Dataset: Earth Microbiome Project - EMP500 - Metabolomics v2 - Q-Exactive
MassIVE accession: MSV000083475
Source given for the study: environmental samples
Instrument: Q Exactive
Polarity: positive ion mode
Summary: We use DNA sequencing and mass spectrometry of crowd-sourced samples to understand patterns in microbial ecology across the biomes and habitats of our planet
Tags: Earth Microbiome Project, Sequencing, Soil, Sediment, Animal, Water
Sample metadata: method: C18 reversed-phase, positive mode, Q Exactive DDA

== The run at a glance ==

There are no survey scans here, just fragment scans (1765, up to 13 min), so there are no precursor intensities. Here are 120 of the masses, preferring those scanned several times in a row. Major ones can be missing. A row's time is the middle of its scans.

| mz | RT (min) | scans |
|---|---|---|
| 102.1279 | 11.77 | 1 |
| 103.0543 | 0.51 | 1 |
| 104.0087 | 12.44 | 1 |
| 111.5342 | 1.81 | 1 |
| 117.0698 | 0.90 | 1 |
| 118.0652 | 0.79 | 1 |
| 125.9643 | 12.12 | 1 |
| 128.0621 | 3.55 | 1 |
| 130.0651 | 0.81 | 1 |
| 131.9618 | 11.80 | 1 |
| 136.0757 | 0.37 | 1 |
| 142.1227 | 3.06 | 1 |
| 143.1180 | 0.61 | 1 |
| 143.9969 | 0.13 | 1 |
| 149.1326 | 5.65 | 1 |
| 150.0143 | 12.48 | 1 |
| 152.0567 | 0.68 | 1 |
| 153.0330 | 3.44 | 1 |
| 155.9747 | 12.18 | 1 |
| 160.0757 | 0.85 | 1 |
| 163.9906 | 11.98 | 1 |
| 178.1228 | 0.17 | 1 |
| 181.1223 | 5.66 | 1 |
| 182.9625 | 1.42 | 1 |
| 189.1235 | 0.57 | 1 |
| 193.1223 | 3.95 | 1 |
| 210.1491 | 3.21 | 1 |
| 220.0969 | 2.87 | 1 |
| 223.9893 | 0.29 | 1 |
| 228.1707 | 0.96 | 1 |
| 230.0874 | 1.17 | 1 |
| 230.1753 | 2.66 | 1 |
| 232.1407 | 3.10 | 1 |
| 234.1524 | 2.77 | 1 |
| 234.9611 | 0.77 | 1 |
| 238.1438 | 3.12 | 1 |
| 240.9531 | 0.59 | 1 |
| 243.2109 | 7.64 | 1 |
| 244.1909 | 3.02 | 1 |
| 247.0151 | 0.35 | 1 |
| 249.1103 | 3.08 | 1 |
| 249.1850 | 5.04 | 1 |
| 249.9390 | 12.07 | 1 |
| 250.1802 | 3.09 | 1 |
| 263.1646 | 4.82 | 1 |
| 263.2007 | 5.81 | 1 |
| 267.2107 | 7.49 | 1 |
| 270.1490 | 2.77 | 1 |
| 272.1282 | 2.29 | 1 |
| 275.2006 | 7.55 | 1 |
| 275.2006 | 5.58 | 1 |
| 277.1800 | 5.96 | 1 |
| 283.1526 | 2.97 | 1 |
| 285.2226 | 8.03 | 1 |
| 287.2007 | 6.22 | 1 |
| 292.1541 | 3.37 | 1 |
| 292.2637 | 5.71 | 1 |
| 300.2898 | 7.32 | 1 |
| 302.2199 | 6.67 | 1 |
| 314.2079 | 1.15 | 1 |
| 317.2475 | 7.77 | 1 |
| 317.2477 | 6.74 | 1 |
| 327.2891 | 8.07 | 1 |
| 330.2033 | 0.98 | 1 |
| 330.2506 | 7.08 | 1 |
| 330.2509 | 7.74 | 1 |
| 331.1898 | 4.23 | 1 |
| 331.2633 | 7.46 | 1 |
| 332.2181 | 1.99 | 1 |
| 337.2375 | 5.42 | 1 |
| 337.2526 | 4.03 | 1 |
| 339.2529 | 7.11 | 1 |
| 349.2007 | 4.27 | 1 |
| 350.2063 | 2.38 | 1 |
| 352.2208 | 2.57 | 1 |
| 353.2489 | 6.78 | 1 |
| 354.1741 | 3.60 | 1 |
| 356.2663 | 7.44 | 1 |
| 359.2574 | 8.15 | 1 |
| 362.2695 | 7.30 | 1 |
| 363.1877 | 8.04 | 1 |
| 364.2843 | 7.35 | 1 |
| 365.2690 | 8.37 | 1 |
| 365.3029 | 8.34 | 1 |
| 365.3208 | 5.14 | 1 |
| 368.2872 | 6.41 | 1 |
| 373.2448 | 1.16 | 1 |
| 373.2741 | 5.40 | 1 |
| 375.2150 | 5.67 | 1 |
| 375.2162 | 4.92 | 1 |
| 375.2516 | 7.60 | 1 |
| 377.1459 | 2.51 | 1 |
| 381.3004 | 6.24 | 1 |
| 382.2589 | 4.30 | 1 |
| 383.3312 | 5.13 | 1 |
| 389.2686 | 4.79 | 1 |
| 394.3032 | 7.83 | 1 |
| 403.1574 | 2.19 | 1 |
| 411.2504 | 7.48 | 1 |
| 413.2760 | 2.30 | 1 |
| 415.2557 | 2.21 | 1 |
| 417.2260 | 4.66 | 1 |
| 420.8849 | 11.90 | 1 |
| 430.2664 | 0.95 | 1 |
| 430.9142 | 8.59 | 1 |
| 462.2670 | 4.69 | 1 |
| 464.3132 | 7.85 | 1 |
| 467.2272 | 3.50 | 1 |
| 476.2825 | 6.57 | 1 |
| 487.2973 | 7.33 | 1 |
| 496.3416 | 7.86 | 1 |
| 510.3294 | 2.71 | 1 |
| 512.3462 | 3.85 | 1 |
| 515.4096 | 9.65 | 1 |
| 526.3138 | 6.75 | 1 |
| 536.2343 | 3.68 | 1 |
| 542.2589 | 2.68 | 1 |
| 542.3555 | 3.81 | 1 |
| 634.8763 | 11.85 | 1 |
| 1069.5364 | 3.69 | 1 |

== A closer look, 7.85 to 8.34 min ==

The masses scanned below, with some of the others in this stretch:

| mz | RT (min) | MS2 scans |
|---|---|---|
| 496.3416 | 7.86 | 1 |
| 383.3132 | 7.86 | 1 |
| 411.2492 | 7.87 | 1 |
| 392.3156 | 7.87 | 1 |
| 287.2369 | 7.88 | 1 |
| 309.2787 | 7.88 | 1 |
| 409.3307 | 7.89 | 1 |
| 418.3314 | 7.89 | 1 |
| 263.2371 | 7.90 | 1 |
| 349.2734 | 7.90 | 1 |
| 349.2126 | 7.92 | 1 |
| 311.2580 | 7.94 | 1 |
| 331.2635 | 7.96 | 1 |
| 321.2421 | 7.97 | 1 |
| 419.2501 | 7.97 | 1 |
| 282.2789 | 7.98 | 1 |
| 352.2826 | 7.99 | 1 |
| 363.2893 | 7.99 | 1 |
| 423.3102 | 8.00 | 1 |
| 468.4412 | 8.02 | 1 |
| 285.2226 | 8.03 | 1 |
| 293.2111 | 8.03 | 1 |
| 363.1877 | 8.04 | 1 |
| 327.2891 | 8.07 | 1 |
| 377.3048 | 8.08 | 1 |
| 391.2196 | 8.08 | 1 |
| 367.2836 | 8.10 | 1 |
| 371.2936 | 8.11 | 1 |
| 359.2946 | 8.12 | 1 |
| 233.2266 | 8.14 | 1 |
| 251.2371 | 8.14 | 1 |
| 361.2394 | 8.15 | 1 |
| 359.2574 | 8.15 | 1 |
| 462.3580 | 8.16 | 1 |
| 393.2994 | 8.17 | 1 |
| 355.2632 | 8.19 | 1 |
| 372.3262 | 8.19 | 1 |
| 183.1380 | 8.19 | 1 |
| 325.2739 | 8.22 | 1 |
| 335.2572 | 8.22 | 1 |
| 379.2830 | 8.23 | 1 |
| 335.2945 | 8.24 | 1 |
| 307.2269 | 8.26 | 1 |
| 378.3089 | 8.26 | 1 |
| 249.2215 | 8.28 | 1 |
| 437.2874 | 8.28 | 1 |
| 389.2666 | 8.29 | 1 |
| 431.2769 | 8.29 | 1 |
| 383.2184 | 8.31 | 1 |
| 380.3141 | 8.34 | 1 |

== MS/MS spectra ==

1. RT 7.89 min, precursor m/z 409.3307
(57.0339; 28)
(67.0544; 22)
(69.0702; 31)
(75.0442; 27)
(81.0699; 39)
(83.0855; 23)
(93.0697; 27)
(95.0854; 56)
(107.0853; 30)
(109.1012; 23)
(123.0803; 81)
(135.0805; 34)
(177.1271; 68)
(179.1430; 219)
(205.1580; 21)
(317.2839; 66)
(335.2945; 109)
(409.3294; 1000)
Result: Fragments: 335.2945 C22H39O2+, 179.1430 C12H19O+, 123.0803 C8H11O+. Likely the lipid MG 22:3 (C25H44O4, [M+H]+). (p = 0.74)

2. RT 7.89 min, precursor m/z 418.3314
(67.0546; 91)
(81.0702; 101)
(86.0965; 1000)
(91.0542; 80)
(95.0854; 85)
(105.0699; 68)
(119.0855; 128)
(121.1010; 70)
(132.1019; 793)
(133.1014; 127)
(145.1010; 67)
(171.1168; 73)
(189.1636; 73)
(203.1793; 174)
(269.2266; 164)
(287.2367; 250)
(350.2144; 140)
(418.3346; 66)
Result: Peaks explained: 287.2367 C20H31O+, 269.2266 C20H29+, 203.1793 C15H23+, 132.1019 C6H14NO2+, 119.0855 C9H11+, 86.0965 C5H12N+. C26H44NO3+; most likely C26H43NO3 as [M+H]+. No structure assigned. (p = 0.96)

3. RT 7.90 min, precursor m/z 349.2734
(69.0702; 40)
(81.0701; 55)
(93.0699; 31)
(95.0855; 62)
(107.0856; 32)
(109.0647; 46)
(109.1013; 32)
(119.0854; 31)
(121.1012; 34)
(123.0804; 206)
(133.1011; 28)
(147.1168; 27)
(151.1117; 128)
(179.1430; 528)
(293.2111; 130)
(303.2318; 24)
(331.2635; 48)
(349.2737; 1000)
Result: Mass differences fit C4H8 to 293.2111. Fragment formulas: 293.2111 C18H29O3+, 179.1430 C12H19O+, 151.1117 C10H15O+, 123.0804 C8H11O+, 95.0855 C7H11+, 81.0701 C6H9+. [M+H]+ of C22H36O3; a weak lead is 12,15-Epoxy-13,14-dimethyleicosa-10,12,14-trienoic acid, CCCCCc1oc(C=CCCCCCCCCC(=O)O)c(C)c1C or something close to it. (p = 0.53)

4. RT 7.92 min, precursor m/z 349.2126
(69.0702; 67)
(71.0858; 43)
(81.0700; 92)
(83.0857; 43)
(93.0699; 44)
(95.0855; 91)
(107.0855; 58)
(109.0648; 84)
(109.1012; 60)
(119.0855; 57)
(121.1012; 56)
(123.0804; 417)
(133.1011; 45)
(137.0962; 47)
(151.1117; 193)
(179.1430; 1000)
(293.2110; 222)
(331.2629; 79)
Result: Low-mass fragments fit 151.1117 C10H15O+, 123.0804 C8H11O+, 109.0648 C7H9O+, 95.0855 C7H11+, 81.0700 C6H9+. Formula: undetermined. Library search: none.

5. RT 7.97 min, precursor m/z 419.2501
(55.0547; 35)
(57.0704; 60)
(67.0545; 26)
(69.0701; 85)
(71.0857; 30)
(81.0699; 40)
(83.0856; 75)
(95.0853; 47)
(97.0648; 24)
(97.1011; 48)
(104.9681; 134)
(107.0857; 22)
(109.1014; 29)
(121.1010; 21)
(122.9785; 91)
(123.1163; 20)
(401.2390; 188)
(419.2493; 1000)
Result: Mass differences fit H2O to 401.2390. Low-mass fragments fit 97.1011 C7H13+, 95.0853 C7H11+, 83.0856 C6H11+, 69.0701 C5H9+, 57.0704 C4H9+. Formula: undetermined. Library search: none.

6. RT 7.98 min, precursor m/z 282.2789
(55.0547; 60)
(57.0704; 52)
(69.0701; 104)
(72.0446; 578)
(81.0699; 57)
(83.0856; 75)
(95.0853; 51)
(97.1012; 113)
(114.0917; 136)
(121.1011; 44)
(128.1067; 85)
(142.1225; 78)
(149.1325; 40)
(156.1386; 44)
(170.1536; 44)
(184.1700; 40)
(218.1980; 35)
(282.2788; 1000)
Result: Fragments: 142.1225 C8H16NO+, 128.1067 C7H14NO+, 114.0917 C6H12NO+, 97.1012 C7H13+, 72.0446 C3H6NO+, 69.0701 C5H9+. A weak lead: FA 16:1 amide of dimethylamine, C18H35NO, [M+H]+. (p = 0.60)

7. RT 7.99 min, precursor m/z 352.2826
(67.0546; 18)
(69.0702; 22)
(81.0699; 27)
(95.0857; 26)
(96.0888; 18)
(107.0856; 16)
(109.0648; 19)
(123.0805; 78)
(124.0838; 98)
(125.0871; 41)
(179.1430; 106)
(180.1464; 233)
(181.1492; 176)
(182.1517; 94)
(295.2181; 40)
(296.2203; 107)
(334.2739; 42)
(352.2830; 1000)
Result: Mass differences fit C4H8 to 296.2203. Low-mass fragments fit 123.0805 C8H11O+, 109.0648 C7H9O+, 95.0857 C7H11+, 81.0699 C6H9+, 69.0702 C5H9+. Formula: undetermined. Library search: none.

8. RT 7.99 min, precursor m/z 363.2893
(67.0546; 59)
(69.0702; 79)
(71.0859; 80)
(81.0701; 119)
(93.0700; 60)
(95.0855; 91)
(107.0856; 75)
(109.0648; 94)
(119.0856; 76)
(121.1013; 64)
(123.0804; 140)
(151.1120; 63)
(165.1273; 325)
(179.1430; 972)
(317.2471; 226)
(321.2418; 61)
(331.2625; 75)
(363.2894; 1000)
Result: Mass differences fit C2H6O to 317.2471. Fragments: 317.2471 C21H33O2+, 179.1430 C12H19O+, 165.1273 C11H17O+. [M+H]+ of C23H38O3; a weak lead is methyl 11-(3,4-dimethyl-5-pentylfuran-2-yl)undec-10-enoate, CCCCCc1oc(C=CCCCCCCCCC(=O)OC)c(C)c1C or something close to it. (p = 0.54)

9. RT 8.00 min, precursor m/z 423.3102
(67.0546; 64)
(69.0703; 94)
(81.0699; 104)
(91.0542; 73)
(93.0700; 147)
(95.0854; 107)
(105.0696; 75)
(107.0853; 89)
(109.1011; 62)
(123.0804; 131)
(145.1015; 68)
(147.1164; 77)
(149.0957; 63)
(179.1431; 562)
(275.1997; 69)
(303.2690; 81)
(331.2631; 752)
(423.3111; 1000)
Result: Peaks explained: 331.2631 C22H35O2+, 179.1431 C12H19O+, 123.0804 C8H11O+, 93.0700 C7H9+. Ion formula C25H43O5+; adduct and structure open. (p = 0.98)

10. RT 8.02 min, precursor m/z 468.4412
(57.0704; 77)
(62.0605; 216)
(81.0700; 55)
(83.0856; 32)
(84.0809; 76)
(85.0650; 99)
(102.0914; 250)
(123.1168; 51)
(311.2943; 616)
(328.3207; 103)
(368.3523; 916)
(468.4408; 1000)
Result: Peaks explained: 368.3523 C23H46NO2+, 311.2943 C20H39O2+. [M+H]+ of C29H57NO3; probably CCCCCCCCCCCCCCCCCC(=O)OCCN1C(C)(C)CC(O)CC1(C)C or a near isomer. (p = 0.72)

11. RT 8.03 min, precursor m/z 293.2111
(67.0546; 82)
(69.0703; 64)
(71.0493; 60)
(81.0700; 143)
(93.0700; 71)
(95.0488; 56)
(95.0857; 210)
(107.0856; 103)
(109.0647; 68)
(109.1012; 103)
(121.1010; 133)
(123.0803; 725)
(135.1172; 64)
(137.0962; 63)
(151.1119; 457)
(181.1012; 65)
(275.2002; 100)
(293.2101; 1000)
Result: Mass differences fit H2O to 275.2002. Ion formula C18H29O3+; adduct and structure open. A better scan would help confirm this. (p = 0.98)

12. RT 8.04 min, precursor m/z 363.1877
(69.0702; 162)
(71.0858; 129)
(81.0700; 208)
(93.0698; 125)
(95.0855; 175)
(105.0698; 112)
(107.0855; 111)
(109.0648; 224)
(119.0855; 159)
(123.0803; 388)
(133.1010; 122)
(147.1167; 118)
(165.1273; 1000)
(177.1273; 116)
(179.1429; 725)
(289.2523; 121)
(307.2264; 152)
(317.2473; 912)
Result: Low-mass fragments fit 165.1273 C11H17O+, 123.0803 C8H11O+, 109.0648 C7H9O+, 95.0855 C7H11+, 81.0700 C6H9+. Formula: undetermined. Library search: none.

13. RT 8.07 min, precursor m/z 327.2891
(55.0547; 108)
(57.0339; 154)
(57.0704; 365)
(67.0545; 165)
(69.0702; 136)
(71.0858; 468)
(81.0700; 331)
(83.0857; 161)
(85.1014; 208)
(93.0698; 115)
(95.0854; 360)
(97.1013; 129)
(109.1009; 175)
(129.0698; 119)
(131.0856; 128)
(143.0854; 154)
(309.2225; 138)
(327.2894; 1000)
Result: A weak lead: MG 17:0, C20H40O4, [M+H-H2O]+. (p = 0.66)

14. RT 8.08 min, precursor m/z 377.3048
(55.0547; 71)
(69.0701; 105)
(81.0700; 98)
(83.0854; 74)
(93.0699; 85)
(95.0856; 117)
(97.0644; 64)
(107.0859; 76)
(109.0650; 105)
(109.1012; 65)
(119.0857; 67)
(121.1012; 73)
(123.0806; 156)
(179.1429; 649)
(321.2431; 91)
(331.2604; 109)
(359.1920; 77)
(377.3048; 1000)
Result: Mass differences fit C4H8 to 321.2431. Peaks explained: 179.1429 C12H19O+, 123.0806 C8H11O+, 109.0650 C7H9O+, 95.0856 C7H11+, 81.0700 C6H9+, 69.0701 C5H9+. C24H41O3+; most likely C24H40O3 as [M+H]+. No structure assigned. (p = 0.84).
Candidates for C24H40O3 [M+H]+, with the chance of each:
CCCCCc1oc(C=CCCCCCCCCC(=O)OCC)c(C)c1C (in silico) (0.16)
other (0.84)

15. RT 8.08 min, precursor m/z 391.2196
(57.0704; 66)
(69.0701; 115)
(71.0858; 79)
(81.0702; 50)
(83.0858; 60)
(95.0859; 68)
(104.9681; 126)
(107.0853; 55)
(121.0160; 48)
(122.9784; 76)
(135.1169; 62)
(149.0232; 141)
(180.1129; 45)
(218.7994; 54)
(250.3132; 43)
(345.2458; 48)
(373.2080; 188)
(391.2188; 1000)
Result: Mass differences fit H2O to 373.2080. Low-mass fragments fit 135.1169 C10H15+, 95.0859 C7H11+, 71.0858 C5H11+, 69.0701 C5H9+, 57.0704 C4H9+. Formula: undetermined. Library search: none.

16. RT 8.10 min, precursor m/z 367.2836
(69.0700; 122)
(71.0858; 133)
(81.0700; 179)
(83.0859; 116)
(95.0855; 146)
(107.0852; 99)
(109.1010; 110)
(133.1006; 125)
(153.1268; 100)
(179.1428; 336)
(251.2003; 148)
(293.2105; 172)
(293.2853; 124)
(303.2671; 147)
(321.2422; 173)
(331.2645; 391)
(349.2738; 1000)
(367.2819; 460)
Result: Mass differences fit H2O to 349.2738, C2H6O to 321.2422, CH2O2 + H2O to 303.2671. Assigned ions: 349.2738 C22H37O3+, 321.2422 C20H33O3+, 293.2105 C18H29O3+, 251.2003 C16H27O2+, 179.1428 C12H19O+, 81.0700 C6H9+. C22H39O4+; most likely C22H38O4 as [M+H]+. No structure assigned. (p = 0.90)

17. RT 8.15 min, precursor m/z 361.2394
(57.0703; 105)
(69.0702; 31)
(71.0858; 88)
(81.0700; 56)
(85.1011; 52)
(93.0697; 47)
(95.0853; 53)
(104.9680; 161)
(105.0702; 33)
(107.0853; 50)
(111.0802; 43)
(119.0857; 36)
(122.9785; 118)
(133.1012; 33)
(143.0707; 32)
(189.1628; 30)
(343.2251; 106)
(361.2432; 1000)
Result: Low-mass fragments fit 95.0853 C7H11+, 85.1011 C6H13+, 81.0700 C6H9+, 71.0858 C5H11+, 57.0703 C4H9+. Formula: undetermined. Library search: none.

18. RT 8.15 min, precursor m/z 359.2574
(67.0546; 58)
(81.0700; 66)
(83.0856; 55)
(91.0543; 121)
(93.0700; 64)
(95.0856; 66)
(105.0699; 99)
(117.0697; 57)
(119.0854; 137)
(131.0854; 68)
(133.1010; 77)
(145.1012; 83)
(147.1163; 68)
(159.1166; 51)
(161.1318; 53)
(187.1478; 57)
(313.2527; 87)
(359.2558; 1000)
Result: Mass differences fit CH2O2 to 313.2527. Low-mass fragments fit 147.1163 C11H15+, 145.1012 C11H13+, 119.0854 C9H11+, 105.0699 C8H9+, 91.0543 C7H7+. Possible markers: 91.0543 (benzyl or tropylium). Tentative formulas, best first: C23H35O3+, score 0.69. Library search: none.

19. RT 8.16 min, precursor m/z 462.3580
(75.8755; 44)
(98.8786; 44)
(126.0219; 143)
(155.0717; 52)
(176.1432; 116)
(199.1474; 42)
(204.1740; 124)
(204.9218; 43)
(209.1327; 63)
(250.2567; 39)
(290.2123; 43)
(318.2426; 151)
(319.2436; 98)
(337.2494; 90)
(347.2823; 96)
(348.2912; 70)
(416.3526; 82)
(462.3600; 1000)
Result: Mass differences fit CH2O2 to 416.3526. Assigned product ions: 416.3526 C27H46NO2+, 318.2426 C20H32NO2+, 290.2123 C18H28NO2+, 209.1327 C16H17+, 204.1740 C14H22N+, 176.1432 C12H18N+. Best ion formula, uncertain: C28H48NO4+. (p = 0.65)

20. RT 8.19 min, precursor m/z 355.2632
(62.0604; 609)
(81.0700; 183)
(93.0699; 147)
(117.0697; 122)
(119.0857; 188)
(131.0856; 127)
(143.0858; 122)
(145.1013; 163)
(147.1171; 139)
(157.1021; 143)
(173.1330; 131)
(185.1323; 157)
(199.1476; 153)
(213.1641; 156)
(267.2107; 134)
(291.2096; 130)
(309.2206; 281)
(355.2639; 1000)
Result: Mass differences fit C2H6O to 309.2206. Ion formula C24H35O2+; adduct and structure open. A better scan would help confirm this. (p = 0.98)

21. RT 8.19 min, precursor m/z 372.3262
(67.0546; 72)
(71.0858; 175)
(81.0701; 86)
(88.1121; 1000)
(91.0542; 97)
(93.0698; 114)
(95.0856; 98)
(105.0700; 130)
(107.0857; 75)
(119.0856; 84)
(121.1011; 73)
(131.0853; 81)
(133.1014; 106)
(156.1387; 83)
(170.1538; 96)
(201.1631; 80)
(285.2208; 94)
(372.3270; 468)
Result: Assigned product ions: 105.0700 C8H9+, 93.0698 C7H9+, 88.1121 C5H14N+, 71.0858 C5H11+. Ion formula C25H42NO+; adduct and structure open. (p = 1.00). Likely class: Fatty Acyls.
Candidates, with the chance of each:
amylamine-C20:5, CCC=CCC=CCC=CCC=CCC=CCCCC(=O)NCCCCC as [M+H]+ (0.07)
CCCCCNC(=O)CCCC=CCC=CCC=CC=CC(O)CCCCC as [M+H-H2O]+ (in silico) (0.06)
other (0.87)

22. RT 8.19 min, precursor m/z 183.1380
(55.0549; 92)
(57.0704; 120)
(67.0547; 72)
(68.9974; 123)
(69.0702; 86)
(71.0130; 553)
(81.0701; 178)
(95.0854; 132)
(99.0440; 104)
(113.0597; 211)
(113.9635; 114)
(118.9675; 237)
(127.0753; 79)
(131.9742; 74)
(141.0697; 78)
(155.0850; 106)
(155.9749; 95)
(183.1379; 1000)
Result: Mass differences fit C4H8 to 127.0753. Fragments: 113.0597 C6H9O2+, 71.0130 C3H3O2+. C11H19O2+; most likely C11H18O2 as [M+H]+. No structure assigned. (p = 0.88).
Candidates for C11H18O2 [M+H]+, with the chance of each:
2-hexyl-2,3-dihydropyran-4-one, CCCCCCC1CC(=O)C=CO1 (0.13)
4-hexyl-3-hydroxycyclopent-2-en-1-one, CCCCCCC1CC(=O)C=C1O (0.04)
2-methyl-2-pentyl-3H-pyran-4-one, CCCCCC1(C)CC(=O)C=CO1 (0.04)
3-methyl-2-pentyl-2,3-dihydropyran-4-one, CCCCCC1OC=CC(=O)C1C (0.03)
other (0.76)

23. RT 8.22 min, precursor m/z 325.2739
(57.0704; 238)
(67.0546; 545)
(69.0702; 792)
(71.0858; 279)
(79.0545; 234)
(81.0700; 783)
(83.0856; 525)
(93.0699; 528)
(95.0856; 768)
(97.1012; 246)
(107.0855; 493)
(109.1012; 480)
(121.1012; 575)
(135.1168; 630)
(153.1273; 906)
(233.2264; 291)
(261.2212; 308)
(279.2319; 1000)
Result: Mass differences fit C2H6O to 279.2319. C20H37O3+; most likely C20H36O3 as [M+H]+. No structure assigned. (p = 0.97)

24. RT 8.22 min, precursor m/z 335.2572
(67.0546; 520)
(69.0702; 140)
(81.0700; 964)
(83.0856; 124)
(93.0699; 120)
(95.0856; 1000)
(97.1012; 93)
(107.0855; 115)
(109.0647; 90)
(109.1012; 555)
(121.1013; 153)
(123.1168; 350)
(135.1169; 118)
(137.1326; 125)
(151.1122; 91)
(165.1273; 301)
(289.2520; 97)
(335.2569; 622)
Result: Fragments: 109.1012 C8H13+, 95.0856 C7H11+, 81.0700 C6H9+, 67.0546 C5H7+. A weak lead: MG 18:3, C21H36O4, [M+H-H2O]+. (p = 0.65)

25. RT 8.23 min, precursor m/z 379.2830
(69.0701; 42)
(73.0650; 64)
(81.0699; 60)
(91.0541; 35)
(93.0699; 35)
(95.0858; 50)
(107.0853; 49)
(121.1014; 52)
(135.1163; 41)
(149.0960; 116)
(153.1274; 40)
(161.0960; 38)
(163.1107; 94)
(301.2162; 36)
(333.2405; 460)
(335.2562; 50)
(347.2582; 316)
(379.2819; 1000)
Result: Mass differences fit C2H6O to 333.2405. Low-mass fragments fit 149.0960 C10H13O+, 121.1014 C9H13+, 95.0858 C7H11+, 81.0699 C6H9+, 73.0650 C4H9O+. Formula: undetermined. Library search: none.

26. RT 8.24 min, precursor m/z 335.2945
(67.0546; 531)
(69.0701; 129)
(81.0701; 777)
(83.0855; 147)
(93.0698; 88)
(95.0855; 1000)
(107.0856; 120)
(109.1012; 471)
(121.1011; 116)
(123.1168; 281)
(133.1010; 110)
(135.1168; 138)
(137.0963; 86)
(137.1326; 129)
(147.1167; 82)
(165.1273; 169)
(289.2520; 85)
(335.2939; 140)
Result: Fragments: 95.0855 C7H11+, 81.0701 C6H9+, 67.0546 C5H7+. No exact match. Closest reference: FA 18:3 ethyl ester ([M+H]+ 307.2632), shifted by +28.0313 (+C2H4). Likely C22H38O2, observed as [M+H]+. Likely change: C2H4 more (chain two carbons longer, or two methyls).

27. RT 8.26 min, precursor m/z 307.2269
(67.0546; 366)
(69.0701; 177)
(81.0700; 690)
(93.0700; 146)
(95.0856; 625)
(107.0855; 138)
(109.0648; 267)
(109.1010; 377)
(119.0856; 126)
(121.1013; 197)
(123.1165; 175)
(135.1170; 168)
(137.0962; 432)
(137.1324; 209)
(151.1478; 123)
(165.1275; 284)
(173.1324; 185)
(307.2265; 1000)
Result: Assigned product ions: 95.0856 C7H11+, 81.0700 C6H9+. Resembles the [M+H-H2O]+ spectrum of FA 18:2;O methyl ester (m/z 293.2475); the precursor differs by +O -H2. Ion formula C19H31O3+. Suggests CH2 oxidized to a carbonyl. Treat the relationship as a lead only.

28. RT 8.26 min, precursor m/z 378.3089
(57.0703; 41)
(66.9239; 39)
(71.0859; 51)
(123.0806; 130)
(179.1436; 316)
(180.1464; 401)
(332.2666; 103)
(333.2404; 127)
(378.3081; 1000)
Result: Mass differences fit C2H6O to 332.2666. Best ion formula, uncertain: C24H41O3+. What was isolated is the M+1 isotope of that ion.

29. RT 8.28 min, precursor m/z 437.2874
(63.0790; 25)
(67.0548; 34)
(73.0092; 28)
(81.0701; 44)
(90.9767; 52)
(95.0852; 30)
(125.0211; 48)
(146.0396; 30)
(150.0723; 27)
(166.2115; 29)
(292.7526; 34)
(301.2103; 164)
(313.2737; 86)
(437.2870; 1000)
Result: Low-mass fragments fit 95.0852 C7H11+, 81.0701 C6H9+, 67.0548 C5H7+. Formula: undetermined. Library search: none.

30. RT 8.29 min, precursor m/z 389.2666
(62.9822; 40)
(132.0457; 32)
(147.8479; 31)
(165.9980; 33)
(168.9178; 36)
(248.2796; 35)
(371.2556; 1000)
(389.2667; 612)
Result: Mass differences fit H2O to 371.2556. Best ion formula, uncertain: C22H38NaO4+. A better scan would help confirm this. (p = 0.82)

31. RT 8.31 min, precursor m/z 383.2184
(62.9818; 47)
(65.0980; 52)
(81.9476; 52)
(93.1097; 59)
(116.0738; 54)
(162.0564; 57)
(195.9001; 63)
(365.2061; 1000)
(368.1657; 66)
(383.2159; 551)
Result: Tentative formulas, best first: C19H31N2O6+, score 0.54. Top candidate: [M+H]+ of C19H30N2O6. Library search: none.

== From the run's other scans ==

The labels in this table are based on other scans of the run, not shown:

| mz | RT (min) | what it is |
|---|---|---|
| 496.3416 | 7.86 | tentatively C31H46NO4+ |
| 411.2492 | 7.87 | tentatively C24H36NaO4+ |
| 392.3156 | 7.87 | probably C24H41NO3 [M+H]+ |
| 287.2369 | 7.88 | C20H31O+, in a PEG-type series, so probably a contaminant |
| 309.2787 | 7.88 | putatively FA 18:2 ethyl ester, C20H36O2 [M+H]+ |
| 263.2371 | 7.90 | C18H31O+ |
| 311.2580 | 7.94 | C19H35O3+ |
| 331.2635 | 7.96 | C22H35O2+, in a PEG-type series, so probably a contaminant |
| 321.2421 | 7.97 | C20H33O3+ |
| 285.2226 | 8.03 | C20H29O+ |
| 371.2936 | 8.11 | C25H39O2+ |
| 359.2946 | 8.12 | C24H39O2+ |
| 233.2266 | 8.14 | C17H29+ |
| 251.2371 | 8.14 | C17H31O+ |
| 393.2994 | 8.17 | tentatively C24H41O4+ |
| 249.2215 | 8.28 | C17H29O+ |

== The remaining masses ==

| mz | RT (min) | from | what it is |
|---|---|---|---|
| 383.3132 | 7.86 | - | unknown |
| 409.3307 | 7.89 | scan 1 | likely MG 22:3, C25H44O4 [M+H]+ |
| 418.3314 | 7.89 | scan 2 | probably C26H43NO3 [M+H]+ |
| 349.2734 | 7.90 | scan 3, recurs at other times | tentatively 12,15-Epoxy-13,14-dimethyleicosa-10,12,14-trienoic acid or an isomer, C22H36O3 [M+H]+ (perhaps background, or a peak's tail) |
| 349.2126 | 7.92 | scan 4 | unknown |
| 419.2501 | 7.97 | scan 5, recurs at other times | unknown (perhaps background, or a peak's tail) |
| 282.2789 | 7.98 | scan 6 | tentatively FA 16:1 amide of dimethylamine, C18H35NO [M+H]+ |
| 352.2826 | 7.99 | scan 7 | unknown |
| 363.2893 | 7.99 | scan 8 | tentatively methyl 11-(3,4-dimethyl-5-pentylfuran-2-yl)undec-10-enoate or an isomer, C23H38O3 [M+H]+ |
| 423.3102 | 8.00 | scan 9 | C25H43O5+ |
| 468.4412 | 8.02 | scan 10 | likely CCCCCCCCCCCCCCCCCC(=O)OCCN1C(C)(C)CC(O)CC1(C)C or an isomer, C29H57NO3 [M+H]+, usually a lab contaminant |
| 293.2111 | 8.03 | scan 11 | probably C18H29O3+ |
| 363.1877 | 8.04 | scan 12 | unknown |
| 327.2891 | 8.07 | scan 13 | tentatively MG 17:0, C20H40O4 [M+H-H2O]+ |
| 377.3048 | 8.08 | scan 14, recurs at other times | probably C24H40O3 [M+H]+ (perhaps background, or a peak's tail) |
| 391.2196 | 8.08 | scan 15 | unknown |
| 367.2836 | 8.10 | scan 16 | probably C22H38O4 [M+H]+ |
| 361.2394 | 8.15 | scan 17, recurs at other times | unknown (perhaps background, or a peak's tail) |
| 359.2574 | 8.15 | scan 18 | unknown |
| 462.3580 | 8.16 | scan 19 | tentatively C28H48NO4+ |
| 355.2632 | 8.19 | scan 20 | probably C24H35O2+ |
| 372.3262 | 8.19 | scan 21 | C25H42NO+ |
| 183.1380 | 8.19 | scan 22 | probably C11H18O2 [M+H]+ |
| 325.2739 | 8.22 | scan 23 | probably C20H36O3 [M+H]+ |
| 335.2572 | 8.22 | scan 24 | tentatively MG 18:3, C21H36O4 [M+H-H2O]+ |
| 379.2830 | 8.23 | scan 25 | unknown |
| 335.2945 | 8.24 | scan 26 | probably C22H38O2 [M+H]+ |
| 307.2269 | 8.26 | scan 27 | C19H31O3+ |
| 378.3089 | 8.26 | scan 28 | perhaps an isotope peak of C24H41O3+ |
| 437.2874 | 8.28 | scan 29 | unknown |
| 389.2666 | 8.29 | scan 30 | tentatively C22H38NaO4+ |
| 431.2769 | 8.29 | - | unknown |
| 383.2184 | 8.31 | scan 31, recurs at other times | unknown (perhaps background, or a peak's tail) |
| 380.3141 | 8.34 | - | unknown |